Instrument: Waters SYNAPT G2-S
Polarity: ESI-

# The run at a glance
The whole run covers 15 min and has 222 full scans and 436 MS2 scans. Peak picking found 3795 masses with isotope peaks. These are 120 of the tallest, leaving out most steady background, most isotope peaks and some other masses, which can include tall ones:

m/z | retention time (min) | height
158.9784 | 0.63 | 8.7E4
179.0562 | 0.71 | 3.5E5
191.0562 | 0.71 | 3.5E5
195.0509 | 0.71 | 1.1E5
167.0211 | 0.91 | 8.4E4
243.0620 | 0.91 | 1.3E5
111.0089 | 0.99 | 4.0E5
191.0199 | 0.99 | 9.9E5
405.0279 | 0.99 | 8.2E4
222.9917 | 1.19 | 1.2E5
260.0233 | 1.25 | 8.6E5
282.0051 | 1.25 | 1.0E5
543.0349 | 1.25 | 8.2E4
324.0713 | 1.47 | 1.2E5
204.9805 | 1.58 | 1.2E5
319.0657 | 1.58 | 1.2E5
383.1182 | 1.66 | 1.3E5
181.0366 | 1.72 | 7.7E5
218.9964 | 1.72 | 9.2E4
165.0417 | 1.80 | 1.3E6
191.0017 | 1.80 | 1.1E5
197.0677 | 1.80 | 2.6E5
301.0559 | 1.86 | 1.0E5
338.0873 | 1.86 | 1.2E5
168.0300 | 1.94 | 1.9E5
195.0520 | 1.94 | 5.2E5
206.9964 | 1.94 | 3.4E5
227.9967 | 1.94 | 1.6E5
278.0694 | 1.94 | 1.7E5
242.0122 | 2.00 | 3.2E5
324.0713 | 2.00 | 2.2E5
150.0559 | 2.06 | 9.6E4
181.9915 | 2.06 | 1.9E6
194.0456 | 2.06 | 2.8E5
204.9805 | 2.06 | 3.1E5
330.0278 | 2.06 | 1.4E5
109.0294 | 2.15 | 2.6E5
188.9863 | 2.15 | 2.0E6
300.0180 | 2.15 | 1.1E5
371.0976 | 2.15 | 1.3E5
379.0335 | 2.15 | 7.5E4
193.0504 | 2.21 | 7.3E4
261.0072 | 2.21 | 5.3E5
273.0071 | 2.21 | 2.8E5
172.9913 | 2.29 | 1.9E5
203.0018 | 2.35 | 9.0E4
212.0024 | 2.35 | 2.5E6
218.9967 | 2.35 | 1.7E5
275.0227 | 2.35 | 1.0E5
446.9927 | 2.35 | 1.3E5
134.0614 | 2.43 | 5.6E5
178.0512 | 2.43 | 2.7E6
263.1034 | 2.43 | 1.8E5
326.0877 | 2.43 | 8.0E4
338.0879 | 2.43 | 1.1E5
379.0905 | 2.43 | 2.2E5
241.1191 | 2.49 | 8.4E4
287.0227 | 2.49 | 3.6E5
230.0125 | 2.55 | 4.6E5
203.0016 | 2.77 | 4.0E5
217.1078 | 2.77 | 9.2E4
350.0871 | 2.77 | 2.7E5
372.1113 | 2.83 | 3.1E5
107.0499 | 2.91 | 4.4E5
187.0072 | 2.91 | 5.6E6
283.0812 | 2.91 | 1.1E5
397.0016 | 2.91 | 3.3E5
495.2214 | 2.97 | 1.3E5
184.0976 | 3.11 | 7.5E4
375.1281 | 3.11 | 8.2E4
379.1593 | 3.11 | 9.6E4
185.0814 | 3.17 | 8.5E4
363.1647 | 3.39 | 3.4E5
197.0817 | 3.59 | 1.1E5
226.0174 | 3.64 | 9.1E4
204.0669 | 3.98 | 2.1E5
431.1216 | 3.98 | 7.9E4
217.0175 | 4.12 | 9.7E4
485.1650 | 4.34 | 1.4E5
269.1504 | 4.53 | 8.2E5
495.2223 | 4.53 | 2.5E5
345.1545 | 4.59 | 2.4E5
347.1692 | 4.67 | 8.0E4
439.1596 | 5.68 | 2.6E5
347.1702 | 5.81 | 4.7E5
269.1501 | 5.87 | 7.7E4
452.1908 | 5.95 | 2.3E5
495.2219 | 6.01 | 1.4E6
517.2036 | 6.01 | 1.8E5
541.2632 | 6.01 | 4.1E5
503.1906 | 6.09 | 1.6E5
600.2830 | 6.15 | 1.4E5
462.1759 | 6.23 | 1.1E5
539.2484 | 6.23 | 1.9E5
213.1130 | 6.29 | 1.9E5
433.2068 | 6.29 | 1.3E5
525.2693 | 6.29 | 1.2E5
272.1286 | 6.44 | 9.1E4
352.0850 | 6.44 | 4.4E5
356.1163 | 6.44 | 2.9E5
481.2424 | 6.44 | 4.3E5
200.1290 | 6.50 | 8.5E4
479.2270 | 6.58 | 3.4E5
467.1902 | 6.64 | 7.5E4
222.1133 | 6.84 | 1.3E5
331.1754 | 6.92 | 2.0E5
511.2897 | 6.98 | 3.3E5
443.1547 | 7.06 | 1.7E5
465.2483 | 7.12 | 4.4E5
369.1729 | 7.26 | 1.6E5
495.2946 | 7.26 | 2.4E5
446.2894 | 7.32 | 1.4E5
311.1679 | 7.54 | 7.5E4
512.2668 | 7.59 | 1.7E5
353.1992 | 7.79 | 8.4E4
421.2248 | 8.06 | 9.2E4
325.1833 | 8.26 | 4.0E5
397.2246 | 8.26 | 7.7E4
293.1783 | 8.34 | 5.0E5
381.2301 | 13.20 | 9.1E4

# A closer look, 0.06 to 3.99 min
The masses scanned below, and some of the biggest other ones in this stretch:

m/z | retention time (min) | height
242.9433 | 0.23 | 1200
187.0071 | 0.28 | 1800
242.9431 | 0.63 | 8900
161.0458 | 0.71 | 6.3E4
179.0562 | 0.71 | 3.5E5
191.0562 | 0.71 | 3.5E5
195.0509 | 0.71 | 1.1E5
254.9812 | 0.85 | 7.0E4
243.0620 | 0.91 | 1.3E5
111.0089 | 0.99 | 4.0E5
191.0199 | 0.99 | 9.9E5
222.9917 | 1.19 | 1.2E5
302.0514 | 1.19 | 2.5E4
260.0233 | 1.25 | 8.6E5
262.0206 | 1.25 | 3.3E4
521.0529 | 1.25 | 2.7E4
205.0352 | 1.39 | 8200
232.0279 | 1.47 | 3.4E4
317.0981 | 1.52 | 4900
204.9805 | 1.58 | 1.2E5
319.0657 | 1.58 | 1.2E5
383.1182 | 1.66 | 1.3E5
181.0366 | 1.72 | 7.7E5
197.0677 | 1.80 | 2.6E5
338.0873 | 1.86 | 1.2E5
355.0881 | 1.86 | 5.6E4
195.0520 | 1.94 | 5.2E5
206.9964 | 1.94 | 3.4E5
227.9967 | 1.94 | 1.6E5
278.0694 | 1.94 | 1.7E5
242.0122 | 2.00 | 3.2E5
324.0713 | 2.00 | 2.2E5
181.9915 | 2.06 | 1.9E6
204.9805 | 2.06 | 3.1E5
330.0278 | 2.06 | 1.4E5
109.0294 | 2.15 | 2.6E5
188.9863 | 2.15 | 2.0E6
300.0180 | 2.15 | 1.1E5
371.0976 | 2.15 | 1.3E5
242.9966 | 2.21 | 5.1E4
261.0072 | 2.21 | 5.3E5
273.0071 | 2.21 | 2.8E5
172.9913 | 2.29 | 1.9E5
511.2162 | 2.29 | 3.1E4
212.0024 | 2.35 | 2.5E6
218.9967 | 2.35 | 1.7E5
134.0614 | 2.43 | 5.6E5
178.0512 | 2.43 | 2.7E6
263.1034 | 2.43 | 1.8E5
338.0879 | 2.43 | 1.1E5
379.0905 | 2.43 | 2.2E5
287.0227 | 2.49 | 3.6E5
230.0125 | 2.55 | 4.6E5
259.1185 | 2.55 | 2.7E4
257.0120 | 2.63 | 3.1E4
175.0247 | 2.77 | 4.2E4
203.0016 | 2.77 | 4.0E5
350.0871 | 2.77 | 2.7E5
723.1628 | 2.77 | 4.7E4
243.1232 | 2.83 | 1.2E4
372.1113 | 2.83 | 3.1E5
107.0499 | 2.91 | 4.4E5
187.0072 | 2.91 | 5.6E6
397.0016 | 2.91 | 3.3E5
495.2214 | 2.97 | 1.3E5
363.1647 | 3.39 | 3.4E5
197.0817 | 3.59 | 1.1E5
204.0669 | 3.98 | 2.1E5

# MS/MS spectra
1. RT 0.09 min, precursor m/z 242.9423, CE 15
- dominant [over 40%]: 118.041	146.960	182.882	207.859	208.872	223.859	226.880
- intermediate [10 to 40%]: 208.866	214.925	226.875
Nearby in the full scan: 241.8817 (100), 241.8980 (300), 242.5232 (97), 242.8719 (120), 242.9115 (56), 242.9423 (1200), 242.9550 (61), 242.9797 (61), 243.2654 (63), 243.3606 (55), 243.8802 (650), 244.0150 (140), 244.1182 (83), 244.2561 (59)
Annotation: Likely inorganic or metal-containing ion. This scan alone may not settle the call. (p = 0.78)

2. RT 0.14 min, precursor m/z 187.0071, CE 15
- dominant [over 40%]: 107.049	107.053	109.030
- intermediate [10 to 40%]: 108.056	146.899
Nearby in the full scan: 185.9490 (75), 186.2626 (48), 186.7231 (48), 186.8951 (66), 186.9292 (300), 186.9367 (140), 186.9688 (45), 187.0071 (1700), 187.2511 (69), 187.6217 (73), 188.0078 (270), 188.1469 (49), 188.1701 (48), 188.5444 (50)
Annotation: Likely formula C7H8O4S ([M-H]-, ion C7H7O4S-). Much of the strong signal is not assigned to this ion.

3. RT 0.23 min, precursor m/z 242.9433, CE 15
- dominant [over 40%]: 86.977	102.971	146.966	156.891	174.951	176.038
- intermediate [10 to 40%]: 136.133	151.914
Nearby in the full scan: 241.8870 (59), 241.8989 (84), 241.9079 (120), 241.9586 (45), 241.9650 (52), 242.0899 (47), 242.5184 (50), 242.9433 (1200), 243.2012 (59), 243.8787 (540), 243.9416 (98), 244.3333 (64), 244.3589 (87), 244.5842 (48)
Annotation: Likely inorganic or metal-containing ion. This scan alone may not settle the call. (p = 0.78)

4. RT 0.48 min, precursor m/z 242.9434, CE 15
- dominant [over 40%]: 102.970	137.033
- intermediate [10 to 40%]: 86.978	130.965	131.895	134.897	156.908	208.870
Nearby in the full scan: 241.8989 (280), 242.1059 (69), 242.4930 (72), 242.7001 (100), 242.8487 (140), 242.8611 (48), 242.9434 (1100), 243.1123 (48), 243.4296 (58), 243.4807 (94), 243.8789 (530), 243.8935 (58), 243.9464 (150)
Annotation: Likely inorganic or metal-containing ion. This scan alone may not settle the call. (p = 0.78)

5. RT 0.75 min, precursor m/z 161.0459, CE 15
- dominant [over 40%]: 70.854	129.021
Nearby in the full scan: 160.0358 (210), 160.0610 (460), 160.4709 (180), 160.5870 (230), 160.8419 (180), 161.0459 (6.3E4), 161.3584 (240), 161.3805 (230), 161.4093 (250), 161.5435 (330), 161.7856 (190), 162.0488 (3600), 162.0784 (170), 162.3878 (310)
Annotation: The ion is C6H9O5-. Another ion of the same compound would help confirm this.

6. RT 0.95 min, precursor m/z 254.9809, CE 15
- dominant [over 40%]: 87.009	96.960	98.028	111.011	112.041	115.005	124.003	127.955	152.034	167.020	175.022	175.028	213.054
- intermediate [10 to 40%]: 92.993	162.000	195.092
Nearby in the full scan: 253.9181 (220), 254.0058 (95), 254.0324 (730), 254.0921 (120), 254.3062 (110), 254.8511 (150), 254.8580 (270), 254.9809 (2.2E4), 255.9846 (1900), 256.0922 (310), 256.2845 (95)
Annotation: Tentative composition C6H7O9S-. This scan alone may not settle the call. Much of the strong signal is not assigned to this ion.

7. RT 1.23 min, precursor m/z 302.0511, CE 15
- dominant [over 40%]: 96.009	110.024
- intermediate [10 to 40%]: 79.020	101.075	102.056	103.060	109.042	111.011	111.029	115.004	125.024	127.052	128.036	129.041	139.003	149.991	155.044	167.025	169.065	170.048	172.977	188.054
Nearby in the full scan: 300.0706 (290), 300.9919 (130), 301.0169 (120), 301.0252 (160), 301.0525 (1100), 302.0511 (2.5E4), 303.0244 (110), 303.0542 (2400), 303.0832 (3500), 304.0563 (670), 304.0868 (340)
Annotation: Likely formula C11H13NO9 ([M-H]-, ion C11H12NO9-). (p = 0.91). Class: Carboxylic acids and derivatives. This scan alone may not settle the call.
Structure candidates for C11H13NO9 [M-H]-, most likely first:
O=C(O)CCC(C(=O)O)N1C(=O)CC(O)(CC(=O)O)C1=O 11%
O=C(O)C=C(CC(=O)NC(CCC(=O)O)C(=O)O)C(=O)O (in silico) 10%
something else 79%
Peak formulas, by exact mass:
79.020 C5H3O-
96.009 C4H2NO2-
102.056 C4H8NO2-
110.024 C5H4NO2-
115.004 C4H3O4-
125.024 C6H5O3-
128.036 C5H6NO3-

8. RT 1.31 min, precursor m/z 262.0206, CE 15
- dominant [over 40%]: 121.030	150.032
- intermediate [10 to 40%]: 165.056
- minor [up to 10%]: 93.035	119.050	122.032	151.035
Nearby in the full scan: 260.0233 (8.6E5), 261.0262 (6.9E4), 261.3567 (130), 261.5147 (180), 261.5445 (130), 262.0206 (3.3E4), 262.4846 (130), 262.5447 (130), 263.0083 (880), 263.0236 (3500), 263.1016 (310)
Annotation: Tentatively tyrosine O-sulfate, NC(Cc1ccc(OS(=O)(=O)O)cc1)C(=O)O (C9H11NO6S, [M-H]-). (p = 0.70) Class: Carboxylic acids and derivatives. What was isolated is the M+2 isotope of that ion.

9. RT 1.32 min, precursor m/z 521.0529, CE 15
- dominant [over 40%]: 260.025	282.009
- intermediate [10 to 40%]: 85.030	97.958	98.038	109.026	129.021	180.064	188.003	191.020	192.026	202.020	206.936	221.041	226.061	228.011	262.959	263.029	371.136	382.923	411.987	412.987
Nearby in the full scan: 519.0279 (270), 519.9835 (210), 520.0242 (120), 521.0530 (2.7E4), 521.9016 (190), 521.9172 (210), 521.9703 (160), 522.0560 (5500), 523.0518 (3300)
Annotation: Tentative composition C18H21N2O12S2-. (p = 0.88). Class: Carboxylic acids and derivatives. Another ion of the same compound would help confirm this.
Peak formulas, by exact mass:
85.030 C4H5O2-
188.003 C6H6NO4S-
412.987 C12H13O12S2-

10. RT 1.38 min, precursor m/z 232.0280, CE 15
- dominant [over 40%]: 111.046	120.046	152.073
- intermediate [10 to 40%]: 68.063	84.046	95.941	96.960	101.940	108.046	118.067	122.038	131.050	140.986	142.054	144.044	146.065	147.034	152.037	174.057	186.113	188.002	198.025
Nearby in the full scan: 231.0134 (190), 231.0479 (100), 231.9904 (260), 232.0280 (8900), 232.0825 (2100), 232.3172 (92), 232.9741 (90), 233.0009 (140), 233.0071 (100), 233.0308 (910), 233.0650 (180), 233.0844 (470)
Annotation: The ion is C8H10NO5S-. (p = 0.97). Class: Organic sulfuric acids and derivatives. This scan alone may not settle the call.
Peak formulas, by exact mass:
84.046 C4H6NO-
96.960 HO4S-
108.046 C6H6NO-
111.046 C6H7O2-
118.067 C8H8N-
120.046 C7H6NO-
140.986 C2H5O5S- (loss of C6H5N)
152.037 C7H6NO3- (loss of CH4O2S)
152.073 C8H10NO2- (loss of SO3)
188.002 C6H6NO4S- (loss of C2H4O)

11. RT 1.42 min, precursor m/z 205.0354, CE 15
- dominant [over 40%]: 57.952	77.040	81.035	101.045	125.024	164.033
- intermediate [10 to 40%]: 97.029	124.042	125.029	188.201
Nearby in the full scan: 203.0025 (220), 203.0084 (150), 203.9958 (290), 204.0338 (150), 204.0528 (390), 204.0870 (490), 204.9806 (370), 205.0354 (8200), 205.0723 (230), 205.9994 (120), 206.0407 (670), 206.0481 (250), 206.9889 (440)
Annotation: Likely formula C7H10O7 ([M-H]-, ion C7H9O7-). (p = 0.74).
Structure candidates for C7H10O7 [M-H]-, most likely first:
Homocitric acid, O=C(O)CCC(O)(CC(=O)O)C(=O)O 44%
Homoisocitric acid, O=C(O)CCC(C(=O)O)C(O)C(=O)O 7%
3-(carboxymethyl)-3-hydroxypentanedioic acid, O=C(O)CC(O)(CC(=O)O)CC(=O)O 5%
something else 44%
Peak formulas, by exact mass:
81.035 C5H5O-
97.029 C5H5O2-
125.024 C6H5O3- (loss of CH4O4)

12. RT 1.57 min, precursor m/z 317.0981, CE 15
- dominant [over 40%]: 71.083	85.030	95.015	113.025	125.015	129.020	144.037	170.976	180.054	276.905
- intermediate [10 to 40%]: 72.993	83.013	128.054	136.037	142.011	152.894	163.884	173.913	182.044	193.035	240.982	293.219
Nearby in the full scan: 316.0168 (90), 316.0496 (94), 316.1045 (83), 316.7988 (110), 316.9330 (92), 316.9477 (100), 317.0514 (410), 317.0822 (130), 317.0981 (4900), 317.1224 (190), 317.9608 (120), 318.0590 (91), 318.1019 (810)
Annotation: Fragments with one fitting formula: 113.025 C5H5O3-, 95.015 C5H3O2-, 85.030 C4H5O2-, 72.993 C2HO3-.

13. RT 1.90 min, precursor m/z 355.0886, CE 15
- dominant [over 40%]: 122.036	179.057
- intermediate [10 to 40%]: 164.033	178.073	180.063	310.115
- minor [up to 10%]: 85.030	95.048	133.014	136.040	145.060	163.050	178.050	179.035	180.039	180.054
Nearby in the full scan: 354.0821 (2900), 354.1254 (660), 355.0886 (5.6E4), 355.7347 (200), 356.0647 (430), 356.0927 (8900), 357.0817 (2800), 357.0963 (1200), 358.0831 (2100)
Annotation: Precursor loses C6H8O6 to 179.057. Fragments with one fitting formula: 85.030 C4H5O2-. Formula candidates: C13H15N4O8- 0.32.

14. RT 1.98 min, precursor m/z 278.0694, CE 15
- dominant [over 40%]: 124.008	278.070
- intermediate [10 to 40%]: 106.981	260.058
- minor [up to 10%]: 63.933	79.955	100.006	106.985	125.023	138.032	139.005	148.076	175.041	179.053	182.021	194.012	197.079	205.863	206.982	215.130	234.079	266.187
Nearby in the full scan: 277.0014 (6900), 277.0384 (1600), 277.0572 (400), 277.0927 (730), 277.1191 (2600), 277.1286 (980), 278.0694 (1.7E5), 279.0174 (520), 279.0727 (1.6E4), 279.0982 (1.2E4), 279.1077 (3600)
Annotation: Tentative composition C10H16NO6S-. (p = 0.58).
Peak formulas, by exact mass:
106.981 C2H3O3S-
124.008 C2H6NO3S-
148.076 C9H10NO-
175.041 C10H7O3-
194.012 C5H8NO5S- (loss of C5H8O)
234.079 C9H16NO4S- (loss of CO2)
260.058 C10H14NO5S- (loss of H2O)
278.070 C10H16NO6S- precursor

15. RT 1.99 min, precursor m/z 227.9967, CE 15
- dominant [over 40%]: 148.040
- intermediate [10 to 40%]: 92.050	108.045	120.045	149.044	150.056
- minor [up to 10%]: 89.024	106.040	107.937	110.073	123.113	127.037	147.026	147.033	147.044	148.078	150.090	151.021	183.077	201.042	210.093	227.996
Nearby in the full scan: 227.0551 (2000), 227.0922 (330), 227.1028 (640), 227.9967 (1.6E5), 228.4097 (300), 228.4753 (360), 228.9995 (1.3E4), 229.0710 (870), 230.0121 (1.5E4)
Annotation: Likely formula C8H7NO5S ([M-H]-, ion C8H6NO5S-). (p = 0.83).
Peak formulas, by exact mass:
92.050 C6H6N-
108.045 C6H6NO-
120.045 C7H6NO-
148.040 C8H6NO2- (loss of SO3)
227.996 C8H6NO5S- precursor

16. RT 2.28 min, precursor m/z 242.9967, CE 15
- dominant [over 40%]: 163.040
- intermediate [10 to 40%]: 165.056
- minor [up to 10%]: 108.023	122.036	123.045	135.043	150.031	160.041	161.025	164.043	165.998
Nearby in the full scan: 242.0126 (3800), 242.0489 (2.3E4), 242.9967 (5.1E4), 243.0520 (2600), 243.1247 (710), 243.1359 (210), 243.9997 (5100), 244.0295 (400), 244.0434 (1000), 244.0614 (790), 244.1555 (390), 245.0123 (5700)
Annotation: Likely formula C9H8O6S ([M-H]-, ion C9H7O6S-). (p = 0.88).
Structure candidates for C9H8O6S [M-H]-, most likely first:
4-Hydroxycinnamic acid sulfate, O=C(O)C=Cc1ccc(OS(=O)(=O)O)cc1 18%
something else 82%
Peak formulas, by exact mass:
123.045 C7H7O2-
161.025 C9H5O3- (loss of H2O3S)
163.040 C9H7O3- (loss of SO3)

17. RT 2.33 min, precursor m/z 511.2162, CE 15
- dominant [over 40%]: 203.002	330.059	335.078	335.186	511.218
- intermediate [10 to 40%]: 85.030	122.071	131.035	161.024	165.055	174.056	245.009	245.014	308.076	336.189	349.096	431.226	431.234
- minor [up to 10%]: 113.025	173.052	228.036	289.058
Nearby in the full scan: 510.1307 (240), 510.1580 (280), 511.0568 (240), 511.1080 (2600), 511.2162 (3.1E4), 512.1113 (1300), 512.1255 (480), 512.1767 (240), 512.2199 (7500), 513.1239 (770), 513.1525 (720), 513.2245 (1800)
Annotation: Precursor loses C6H8O6 to 335.186. Fragments with one fitting formula: 113.025 C5H5O3-, 85.030 C4H5O2-.

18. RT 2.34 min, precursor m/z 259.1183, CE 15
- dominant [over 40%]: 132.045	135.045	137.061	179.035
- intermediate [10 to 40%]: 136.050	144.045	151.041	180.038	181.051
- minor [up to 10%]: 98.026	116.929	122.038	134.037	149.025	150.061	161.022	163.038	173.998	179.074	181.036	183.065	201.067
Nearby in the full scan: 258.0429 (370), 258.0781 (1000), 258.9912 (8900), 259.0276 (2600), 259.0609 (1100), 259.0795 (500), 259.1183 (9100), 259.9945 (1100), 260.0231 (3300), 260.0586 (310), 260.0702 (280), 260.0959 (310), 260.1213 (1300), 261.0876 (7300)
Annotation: Formula candidates: C12H19O6- 0.82. If right, neutral C12H20O6, [M-H]-. If C12H19O6-: fragments: 183.065 C9H11O4-, 181.051 C9H9O4-, 179.035 C9H7O4-, 137.061 C8H9O2-, 135.045 C8H7O2-. The spectrum may be mixed.

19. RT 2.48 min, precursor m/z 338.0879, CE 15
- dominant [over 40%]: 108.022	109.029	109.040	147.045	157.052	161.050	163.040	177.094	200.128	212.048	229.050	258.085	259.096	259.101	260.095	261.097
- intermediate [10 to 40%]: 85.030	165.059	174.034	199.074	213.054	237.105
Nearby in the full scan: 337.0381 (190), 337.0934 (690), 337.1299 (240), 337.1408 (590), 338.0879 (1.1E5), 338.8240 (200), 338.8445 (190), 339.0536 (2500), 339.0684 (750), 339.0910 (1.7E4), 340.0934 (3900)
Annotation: Fragments with one fitting formula: 85.030 C4H5O2-.

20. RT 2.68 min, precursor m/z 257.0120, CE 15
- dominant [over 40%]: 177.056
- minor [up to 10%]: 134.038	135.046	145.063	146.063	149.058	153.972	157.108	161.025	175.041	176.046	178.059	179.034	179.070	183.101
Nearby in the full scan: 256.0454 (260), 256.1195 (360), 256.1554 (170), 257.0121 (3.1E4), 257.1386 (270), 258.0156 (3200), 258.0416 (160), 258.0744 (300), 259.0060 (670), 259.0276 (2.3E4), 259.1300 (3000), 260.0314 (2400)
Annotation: Likely formula C10H10O6S ([M-H]-, ion C10H9O6S-). (p = 0.79).
Peak formulas, by exact mass:
135.046 C8H7O2-
161.025 C9H5O3- (loss of CH4O3S)
177.056 C10H9O3- (loss of SO3)

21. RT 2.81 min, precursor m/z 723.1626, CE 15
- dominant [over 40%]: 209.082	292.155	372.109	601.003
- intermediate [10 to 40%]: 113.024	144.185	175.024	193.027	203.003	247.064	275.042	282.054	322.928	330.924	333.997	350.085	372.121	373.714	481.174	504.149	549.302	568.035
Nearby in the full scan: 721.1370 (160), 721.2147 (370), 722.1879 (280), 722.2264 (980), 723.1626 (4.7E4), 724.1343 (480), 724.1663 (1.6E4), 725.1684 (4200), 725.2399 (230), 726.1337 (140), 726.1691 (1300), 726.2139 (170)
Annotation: Fragments with one fitting formula: 113.024 C5H5O3-.

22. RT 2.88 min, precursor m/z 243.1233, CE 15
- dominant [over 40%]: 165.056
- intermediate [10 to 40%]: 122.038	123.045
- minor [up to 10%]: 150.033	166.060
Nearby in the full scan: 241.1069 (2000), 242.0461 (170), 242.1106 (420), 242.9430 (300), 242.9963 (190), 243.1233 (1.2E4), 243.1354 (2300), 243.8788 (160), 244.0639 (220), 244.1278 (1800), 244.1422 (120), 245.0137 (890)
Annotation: Tentative composition C12H19O5-. (p = 0.63).
Peak formulas, by exact mass:
123.045 C7H7O2-
165.056 C9H9O3-

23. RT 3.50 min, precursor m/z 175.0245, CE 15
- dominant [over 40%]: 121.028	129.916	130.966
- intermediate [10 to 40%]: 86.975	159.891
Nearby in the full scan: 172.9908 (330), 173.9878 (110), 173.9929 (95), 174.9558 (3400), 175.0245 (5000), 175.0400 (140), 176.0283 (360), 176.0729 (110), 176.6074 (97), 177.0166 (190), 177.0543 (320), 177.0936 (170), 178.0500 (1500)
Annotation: Tentative composition C6H7O6-. Much of the strong signal is not assigned to this ion. The spectrum may be mixed.

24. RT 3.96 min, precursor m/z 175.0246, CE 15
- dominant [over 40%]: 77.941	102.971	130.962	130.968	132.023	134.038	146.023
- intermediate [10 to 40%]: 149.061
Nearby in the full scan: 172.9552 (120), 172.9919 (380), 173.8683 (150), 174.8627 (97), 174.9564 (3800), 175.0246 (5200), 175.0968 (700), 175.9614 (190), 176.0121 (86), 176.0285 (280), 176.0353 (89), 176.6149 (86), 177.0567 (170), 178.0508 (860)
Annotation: Tentative composition C6H7O6-. This scan alone may not settle the call. Much of the strong signal is not assigned to this ion. The spectrum may be mixed.

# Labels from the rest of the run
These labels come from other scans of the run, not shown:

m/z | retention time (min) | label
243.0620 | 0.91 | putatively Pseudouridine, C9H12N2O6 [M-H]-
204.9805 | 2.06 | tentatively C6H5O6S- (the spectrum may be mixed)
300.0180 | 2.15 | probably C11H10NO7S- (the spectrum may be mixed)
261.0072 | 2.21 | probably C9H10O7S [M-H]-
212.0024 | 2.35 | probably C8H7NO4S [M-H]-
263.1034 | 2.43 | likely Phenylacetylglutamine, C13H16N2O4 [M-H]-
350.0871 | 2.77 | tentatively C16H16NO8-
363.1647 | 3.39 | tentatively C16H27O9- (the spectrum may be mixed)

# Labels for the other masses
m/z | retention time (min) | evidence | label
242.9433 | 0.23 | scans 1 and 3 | probably an inorganic or metal-containing ion
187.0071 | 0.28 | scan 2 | probably C7H8O4S [M-H]- (the spectrum may be mixed)
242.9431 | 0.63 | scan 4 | probably an inorganic or metal-containing ion
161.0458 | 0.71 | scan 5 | probably C6H9O5-
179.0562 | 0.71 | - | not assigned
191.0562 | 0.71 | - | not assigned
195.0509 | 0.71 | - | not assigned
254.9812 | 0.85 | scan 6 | tentatively C6H7O9S- (the spectrum may be mixed)
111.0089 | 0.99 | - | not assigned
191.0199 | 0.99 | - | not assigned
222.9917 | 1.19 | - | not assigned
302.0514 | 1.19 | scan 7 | probably C11H13NO9 [M-H]-
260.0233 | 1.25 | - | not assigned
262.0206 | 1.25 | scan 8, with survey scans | probably an isotope peak of 260.0233
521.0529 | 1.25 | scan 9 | tentatively C18H21N2O12S2-
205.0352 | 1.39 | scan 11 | probably C7H10O7 [M-H]-
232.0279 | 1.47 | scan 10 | probably C8H10NO5S-
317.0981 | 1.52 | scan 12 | not assigned
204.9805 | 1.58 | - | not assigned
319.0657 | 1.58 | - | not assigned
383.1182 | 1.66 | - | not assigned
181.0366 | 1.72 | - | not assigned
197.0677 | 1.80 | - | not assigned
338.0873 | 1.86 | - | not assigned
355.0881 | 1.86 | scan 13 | not assigned
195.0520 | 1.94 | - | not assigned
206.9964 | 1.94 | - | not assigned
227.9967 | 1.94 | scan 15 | probably C8H7NO5S [M-H]-
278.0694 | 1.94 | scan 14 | tentatively C10H16NO6S-
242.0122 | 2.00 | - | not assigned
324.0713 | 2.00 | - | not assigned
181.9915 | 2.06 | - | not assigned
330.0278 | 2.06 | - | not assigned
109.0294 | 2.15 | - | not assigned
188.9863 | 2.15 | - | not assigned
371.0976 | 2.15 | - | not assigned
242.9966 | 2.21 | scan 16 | probably C9H8O6S [M-H]-
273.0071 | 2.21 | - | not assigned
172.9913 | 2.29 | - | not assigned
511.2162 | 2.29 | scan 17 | not assigned
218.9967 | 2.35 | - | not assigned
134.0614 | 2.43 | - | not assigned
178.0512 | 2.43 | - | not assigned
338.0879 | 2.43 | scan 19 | not assigned
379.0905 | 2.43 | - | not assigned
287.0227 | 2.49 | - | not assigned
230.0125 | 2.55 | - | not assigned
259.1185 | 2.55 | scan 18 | not assigned
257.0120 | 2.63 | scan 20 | probably C10H10O6S [M-H]-
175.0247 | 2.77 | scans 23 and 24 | tentatively C6H7O6- (the spectrum may be mixed)
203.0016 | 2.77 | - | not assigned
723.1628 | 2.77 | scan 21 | not assigned
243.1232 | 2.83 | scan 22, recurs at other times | tentatively C12H19O5- (perhaps background, or a peak's tail)
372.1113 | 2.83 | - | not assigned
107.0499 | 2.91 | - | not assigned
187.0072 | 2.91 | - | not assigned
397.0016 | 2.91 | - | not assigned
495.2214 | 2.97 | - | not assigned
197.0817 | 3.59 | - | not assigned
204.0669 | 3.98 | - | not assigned